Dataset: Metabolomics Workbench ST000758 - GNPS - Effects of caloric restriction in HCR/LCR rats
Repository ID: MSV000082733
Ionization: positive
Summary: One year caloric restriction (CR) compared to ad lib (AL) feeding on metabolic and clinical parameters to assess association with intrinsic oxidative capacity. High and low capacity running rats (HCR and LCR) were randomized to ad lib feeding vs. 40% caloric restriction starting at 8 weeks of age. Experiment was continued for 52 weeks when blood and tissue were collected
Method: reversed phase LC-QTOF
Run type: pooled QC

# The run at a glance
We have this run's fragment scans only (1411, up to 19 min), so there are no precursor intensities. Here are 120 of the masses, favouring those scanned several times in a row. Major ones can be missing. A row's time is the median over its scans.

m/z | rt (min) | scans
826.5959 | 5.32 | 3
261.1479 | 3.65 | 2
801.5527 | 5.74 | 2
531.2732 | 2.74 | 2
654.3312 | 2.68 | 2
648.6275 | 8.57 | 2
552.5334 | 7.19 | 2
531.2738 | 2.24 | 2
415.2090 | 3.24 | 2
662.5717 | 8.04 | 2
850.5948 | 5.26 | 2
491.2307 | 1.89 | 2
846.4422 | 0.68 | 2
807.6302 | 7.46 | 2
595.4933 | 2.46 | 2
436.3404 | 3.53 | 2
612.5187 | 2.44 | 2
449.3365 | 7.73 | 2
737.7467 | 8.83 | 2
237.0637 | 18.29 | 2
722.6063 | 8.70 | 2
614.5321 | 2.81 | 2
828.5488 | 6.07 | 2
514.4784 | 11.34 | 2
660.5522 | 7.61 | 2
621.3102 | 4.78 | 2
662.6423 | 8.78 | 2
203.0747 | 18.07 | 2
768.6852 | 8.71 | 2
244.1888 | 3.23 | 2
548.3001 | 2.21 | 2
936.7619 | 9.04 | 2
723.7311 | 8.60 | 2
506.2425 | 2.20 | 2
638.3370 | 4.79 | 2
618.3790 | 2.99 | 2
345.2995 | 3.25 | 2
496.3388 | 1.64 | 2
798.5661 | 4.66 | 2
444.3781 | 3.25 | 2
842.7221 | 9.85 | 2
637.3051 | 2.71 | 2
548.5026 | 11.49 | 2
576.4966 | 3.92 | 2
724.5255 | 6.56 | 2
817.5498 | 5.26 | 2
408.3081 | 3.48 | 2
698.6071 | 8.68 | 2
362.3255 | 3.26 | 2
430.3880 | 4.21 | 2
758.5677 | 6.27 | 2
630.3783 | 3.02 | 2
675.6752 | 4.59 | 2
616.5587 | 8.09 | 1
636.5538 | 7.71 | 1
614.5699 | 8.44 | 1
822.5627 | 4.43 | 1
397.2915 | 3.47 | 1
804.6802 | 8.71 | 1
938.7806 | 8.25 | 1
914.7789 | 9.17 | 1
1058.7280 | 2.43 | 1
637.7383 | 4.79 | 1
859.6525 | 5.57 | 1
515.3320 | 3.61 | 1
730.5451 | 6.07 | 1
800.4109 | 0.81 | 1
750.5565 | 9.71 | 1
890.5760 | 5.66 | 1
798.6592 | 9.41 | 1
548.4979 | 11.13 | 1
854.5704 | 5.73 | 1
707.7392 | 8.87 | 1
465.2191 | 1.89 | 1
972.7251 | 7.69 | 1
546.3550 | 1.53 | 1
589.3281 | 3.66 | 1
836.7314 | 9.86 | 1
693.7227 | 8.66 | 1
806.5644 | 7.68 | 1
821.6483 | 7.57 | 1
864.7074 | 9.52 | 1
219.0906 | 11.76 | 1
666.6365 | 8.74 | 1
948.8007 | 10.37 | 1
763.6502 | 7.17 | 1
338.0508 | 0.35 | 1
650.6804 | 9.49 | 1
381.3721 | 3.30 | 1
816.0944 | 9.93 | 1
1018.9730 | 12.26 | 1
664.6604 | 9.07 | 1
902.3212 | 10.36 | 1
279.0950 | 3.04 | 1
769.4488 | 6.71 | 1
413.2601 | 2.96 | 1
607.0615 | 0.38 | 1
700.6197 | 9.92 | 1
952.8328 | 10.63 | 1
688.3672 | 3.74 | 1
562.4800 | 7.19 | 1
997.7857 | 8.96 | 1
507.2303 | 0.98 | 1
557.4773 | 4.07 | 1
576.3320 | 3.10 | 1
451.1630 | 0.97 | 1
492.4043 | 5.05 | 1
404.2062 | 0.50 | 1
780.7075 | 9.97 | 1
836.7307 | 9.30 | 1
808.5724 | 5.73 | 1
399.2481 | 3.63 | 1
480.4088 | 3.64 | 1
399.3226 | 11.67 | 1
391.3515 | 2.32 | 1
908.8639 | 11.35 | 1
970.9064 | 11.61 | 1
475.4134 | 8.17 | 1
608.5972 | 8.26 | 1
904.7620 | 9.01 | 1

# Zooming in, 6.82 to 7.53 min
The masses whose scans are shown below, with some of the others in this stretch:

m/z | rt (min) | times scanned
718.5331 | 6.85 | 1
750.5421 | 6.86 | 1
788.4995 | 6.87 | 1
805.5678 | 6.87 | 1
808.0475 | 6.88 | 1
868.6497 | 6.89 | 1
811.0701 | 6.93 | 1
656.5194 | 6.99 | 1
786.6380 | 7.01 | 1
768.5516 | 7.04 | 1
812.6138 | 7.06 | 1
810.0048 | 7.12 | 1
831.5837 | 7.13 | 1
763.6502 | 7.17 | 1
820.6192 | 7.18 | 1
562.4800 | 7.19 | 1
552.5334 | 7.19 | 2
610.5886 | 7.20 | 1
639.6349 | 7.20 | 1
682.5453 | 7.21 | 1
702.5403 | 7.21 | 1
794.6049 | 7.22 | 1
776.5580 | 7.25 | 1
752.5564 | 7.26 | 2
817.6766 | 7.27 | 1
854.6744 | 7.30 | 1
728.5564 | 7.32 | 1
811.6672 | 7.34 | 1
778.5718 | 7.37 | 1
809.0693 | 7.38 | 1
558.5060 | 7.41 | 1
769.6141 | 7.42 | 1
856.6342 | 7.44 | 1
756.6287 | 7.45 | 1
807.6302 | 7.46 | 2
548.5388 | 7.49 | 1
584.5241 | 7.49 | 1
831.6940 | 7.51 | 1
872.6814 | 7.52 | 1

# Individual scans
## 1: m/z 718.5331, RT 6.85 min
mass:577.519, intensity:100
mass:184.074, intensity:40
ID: Best ion formula, uncertain: C39H77NO8P+. (p = 0.75).
Annotated peaks:
  184.074: C5H15NO4P+
  577.519: C37H69O4+

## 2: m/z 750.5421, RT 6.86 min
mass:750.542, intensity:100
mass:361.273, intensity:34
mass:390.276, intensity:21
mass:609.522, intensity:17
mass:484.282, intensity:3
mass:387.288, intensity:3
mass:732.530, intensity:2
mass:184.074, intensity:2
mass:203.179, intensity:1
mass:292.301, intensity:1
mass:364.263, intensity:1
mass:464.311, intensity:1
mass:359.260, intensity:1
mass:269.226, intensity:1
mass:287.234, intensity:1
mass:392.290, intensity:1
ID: Ion C43H77NO7P+, likely [M+H]+ of C43H76NO7P; structure open. (p = 0.99). Class: Glycerophospholipids.
Annotated peaks:
  184.074: C5H15NO4P+
  361.273: C23H37O3+
  387.288: C25H39O3+
  390.276: C20H41NO4P+
  484.282: C25H43NO6P+
  732.530: C43H75NO6P+ (loss of H2O)
  750.542: C43H77NO7P+ (precursor)

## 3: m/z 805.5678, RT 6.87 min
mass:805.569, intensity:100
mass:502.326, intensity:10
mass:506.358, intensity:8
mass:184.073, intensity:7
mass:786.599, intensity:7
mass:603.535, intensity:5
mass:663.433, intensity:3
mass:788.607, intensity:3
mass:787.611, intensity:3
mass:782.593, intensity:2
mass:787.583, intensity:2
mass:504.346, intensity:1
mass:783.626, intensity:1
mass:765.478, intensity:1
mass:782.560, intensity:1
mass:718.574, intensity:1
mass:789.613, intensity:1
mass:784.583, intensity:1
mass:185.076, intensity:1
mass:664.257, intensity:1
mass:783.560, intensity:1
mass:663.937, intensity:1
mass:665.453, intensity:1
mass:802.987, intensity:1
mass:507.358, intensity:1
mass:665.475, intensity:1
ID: Best ion formula, uncertain: C42H82N2O10P+. This ion alone may not settle the call. (p = 0.64).
Annotated peaks:
  184.073: C5H15NO4P+
  504.346: C26H51NO6P+
  506.358: C26H53NO6P+
  507.358: C25H52N2O6P+
  663.433: C33H64N2O9P+
  665.453: C33H66N2O9P+
  665.475: C35H70O9P+
  718.574: C40H81NO7P+ (loss of C2HNO3)
  805.569: C42H82N2O10P+ (precursor)

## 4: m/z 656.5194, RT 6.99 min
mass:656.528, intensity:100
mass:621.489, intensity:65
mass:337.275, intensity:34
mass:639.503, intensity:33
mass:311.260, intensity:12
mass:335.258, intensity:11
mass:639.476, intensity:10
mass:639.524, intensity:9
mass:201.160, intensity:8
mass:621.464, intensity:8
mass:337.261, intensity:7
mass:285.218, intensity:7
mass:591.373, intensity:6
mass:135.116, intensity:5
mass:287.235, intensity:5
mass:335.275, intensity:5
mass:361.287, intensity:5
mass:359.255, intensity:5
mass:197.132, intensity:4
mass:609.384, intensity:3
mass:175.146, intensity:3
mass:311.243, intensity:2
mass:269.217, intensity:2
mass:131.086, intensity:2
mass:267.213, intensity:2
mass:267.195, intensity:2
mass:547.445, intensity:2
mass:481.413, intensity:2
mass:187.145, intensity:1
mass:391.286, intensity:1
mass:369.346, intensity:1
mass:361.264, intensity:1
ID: Ion formula C41H70NO5+; adduct and structure open. (p = 0.97). Class: Glycerolipids.
Annotated peaks:
  135.116: C10H15+
  197.132: C15H17+
  311.260: C22H33N+•
  335.258: C21H35O3+
  335.275: C25H35+
  337.261: C20H35NO3+•
  337.275: C21H37O3+
  621.489: C41H65O4+ (loss of H2O + NH3)
  639.524: C41H69NO4+•
  656.528: C41H70NO5+ (precursor)

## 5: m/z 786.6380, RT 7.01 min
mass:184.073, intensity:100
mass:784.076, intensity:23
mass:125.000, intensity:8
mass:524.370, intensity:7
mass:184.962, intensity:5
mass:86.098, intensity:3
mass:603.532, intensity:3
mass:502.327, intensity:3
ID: Best ion formula, uncertain: C45H89NO7P+. This ion alone may not settle the call. (p = 0.58).
Annotated peaks:
  125.000: C2H6O4P+
  184.073: C5H15NO4P+
  524.370: C26H55NO7P+

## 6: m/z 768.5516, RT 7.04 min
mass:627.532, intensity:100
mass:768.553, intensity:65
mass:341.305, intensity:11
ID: Ion formula C43H79NO8P+; adduct and structure open. (p = 0.96). Class: Glycerophospholipids.
Annotated peaks:
  341.305: C21H41O3+
  627.532: C41H71O4+
  768.553: C43H79NO8P+ (precursor)

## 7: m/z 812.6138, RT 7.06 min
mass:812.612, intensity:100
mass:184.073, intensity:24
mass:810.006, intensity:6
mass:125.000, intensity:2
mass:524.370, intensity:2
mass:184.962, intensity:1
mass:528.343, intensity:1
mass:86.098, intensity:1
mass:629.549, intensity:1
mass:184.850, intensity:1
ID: Fragments are those of a phosphatidylcholine. Mass fits PC 38:3, C46H86NO8P, as [M+H]+.
Annotated peaks:
  125.000: C2H6O4P+
  184.073: C5H15NO4P+
  524.370: C26H55NO7P+
  812.612: C46H87NO8P+ (precursor)

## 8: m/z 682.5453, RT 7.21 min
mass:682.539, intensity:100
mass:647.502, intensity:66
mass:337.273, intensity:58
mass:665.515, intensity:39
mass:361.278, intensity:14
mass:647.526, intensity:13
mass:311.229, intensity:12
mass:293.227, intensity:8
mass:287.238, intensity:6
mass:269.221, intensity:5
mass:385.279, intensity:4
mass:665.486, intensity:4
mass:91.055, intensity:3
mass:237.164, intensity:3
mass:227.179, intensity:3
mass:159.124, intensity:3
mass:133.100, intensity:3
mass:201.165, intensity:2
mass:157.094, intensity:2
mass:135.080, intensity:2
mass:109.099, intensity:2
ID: Ion formula C43H72NO5+; adduct and structure open. (p = 1.00). Class: Glycerolipids.
Annotated peaks:
  227.179: C17H23+
  237.164: C18H21+
  287.238: C20H31O+
  293.227: C22H29+
  337.273: C21H37O3+
  361.278: C26H35N+•
  647.502: C43H67O4+ (loss of H2O + NH3)
  647.526: C43H69NO3+•
  665.515: C43H69O5+ (loss of NH3)
  682.539: C43H72NO5+ (precursor)

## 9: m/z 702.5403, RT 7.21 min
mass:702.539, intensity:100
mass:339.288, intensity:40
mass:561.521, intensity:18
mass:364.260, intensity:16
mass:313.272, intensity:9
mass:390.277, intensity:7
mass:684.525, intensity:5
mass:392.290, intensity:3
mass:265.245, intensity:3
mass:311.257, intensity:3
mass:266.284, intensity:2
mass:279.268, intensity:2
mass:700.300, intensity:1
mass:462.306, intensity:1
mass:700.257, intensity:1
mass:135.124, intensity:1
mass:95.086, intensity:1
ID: Ion C39H77NO7P+, likely [M+H]+ of C39H76NO7P; structure open. (p = 0.99). Class: Glycerophospholipids.
Annotated peaks:
  266.284: C18H36N+
  279.268: C19H35O+
  311.257: C19H35O3+
  313.272: C19H37O3+
  339.288: C21H39O3+
  364.260: C18H39NO4P+
  390.277: C20H41NO4P+
  561.521: C37H69O3+
  702.539: C39H77NO7P+ (precursor)

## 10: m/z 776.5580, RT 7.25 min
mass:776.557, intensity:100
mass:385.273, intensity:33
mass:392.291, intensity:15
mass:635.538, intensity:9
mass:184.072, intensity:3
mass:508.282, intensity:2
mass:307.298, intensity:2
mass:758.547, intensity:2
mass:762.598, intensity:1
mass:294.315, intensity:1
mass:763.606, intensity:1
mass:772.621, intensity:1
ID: Ion formula C45H79NO7P+; adduct and structure open. (p = 1.00). Class: Glycerophospholipids.
Annotated peaks:
  184.072: C5H15NO4P+
  307.298: C21H39O+
  392.291: C20H43NO4P+
  508.282: C27H43NO6P+
  758.547: C45H77NO6P+ (loss of H2O)
  776.557: C45H79NO7P+ (precursor)

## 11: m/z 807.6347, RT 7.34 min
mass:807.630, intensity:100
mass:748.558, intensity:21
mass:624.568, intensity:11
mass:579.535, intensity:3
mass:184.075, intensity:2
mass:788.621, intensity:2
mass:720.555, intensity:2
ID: [M+Na]+ of SM 40:2;O2, C45H89N2O6P. (p = 0.98).
Annotated peaks:
  748.558: C42H80NNaO6P+ (loss of C3H9N)
  807.630: C45H89N2NaO6P+ (precursor)

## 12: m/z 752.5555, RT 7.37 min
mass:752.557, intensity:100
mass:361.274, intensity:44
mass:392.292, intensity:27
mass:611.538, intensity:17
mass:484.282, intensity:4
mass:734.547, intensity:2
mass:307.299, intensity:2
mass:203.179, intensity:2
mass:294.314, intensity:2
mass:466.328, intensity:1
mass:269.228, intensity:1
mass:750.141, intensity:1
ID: [M+H]+ of PE O-38:5, C43H78NO7P. (p = 0.99).
Annotated peaks:
  203.179: C15H23+
  294.314: C20H40N+
  307.299: C21H39O+
  361.274: C23H37O3+
  392.292: C20H43NO4P+
  484.282: C25H43NO6P+
  611.538: C41H71O3+
  734.547: C43H77NO6P+ (loss of H2O)
  752.557: C43H79NO7P+ (precursor)

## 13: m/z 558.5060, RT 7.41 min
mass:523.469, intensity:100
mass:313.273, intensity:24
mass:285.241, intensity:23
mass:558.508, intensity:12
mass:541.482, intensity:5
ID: Lipid: DG 14:0_16:0 (C33H64O5, [M+NH4]+).
Annotated peaks:
  285.241: C17H33O3+
  313.273: C19H37O3+
  523.469: C33H63O4+ (loss of H2O + NH3)
  541.482: C33H65O5+ (loss of NH3)
  558.508: C33H68NO5+ (precursor)

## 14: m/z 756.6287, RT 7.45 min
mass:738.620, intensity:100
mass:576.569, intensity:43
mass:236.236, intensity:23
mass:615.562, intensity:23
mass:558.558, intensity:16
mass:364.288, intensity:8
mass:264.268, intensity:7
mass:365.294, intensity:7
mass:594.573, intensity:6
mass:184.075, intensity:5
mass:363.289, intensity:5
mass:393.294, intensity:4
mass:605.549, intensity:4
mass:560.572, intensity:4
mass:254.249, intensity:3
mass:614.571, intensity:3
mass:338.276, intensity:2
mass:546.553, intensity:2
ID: Ion C44H86NO8+, likely [M+H]+ of C44H85NO8; structure open. (p = 0.98). Class: Sphingolipids.
Annotated peaks:
  184.075: C12H10NO+
  236.236: C16H30N+
  264.268: C18H34N+
  363.289: C23H39O3+
  558.558: C38H72NO+
  576.569: C38H74NO2+
  605.549: C39H73O4+
  738.620: C44H84NO7+ (loss of H2O)

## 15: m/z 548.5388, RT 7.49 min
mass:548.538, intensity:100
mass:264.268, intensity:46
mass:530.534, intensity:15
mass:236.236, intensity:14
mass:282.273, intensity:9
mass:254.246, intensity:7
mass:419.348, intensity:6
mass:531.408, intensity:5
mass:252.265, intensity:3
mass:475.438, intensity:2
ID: ceramide; Cer 36:1;O2; C36H71NO3; [M+H-H2O]+. Only the total of carbons and double bonds is known.
Annotated peaks:
  236.236: C16H30N+
  264.268: C18H34N+
  548.538: C36H70NO2+ (precursor)

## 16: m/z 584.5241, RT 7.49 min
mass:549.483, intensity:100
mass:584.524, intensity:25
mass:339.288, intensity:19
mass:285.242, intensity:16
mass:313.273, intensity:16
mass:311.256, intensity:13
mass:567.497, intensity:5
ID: Ion formula C35H70NO5+; adduct and structure open.

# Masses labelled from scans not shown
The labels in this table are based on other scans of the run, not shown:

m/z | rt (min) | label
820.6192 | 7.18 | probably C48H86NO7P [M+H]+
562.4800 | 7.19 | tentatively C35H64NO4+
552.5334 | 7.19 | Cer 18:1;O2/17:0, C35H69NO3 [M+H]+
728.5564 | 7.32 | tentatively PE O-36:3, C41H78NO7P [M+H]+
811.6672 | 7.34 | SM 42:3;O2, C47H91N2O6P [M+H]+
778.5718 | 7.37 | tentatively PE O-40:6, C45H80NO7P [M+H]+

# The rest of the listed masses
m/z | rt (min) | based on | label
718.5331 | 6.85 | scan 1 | tentatively C39H77NO8P+
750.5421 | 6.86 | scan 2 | probably C43H76NO7P [M+H]+
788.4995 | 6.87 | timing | probably [M+K]+ of the molecule that gives 750.5421 (C43H76NO7P)
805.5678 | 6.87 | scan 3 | tentatively C42H82N2O10P+
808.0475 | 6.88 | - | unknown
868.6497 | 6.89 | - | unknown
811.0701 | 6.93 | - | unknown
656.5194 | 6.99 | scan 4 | C41H70NO5+
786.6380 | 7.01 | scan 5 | tentatively C45H89NO7P+
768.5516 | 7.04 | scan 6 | C43H79NO8P+
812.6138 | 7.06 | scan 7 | PC 38:3, C46H86NO8P [M+H]+
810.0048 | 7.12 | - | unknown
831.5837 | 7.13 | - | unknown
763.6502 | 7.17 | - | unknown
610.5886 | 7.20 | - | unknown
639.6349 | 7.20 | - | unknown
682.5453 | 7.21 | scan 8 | C43H72NO5+
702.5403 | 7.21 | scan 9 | probably C39H76NO7P [M+H]+
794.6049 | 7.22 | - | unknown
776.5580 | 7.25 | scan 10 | C45H79NO7P+
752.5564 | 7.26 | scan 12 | PE O-38:5, C43H78NO7P [M+H]+
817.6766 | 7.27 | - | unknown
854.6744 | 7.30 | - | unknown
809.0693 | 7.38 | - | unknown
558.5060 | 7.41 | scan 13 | DG 14:0_16:0, C33H64O5 [M+NH4]+
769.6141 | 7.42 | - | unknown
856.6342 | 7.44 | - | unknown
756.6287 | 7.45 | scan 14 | probably C44H85NO8 [M+H]+
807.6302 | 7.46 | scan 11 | SM 40:2;O2, C45H89N2O6P [M+Na]+
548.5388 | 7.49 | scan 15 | Cer 36:1;O2, C36H71NO3 [M+H-H2O]+
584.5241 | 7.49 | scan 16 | probably C35H70NO5+
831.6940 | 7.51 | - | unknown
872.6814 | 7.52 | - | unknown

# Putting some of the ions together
- At 6.86 min, 2 masses probably come from one molecule, C43H76NO7P: 750.5421 [M+H]+ and 788.4995 [M+K]+.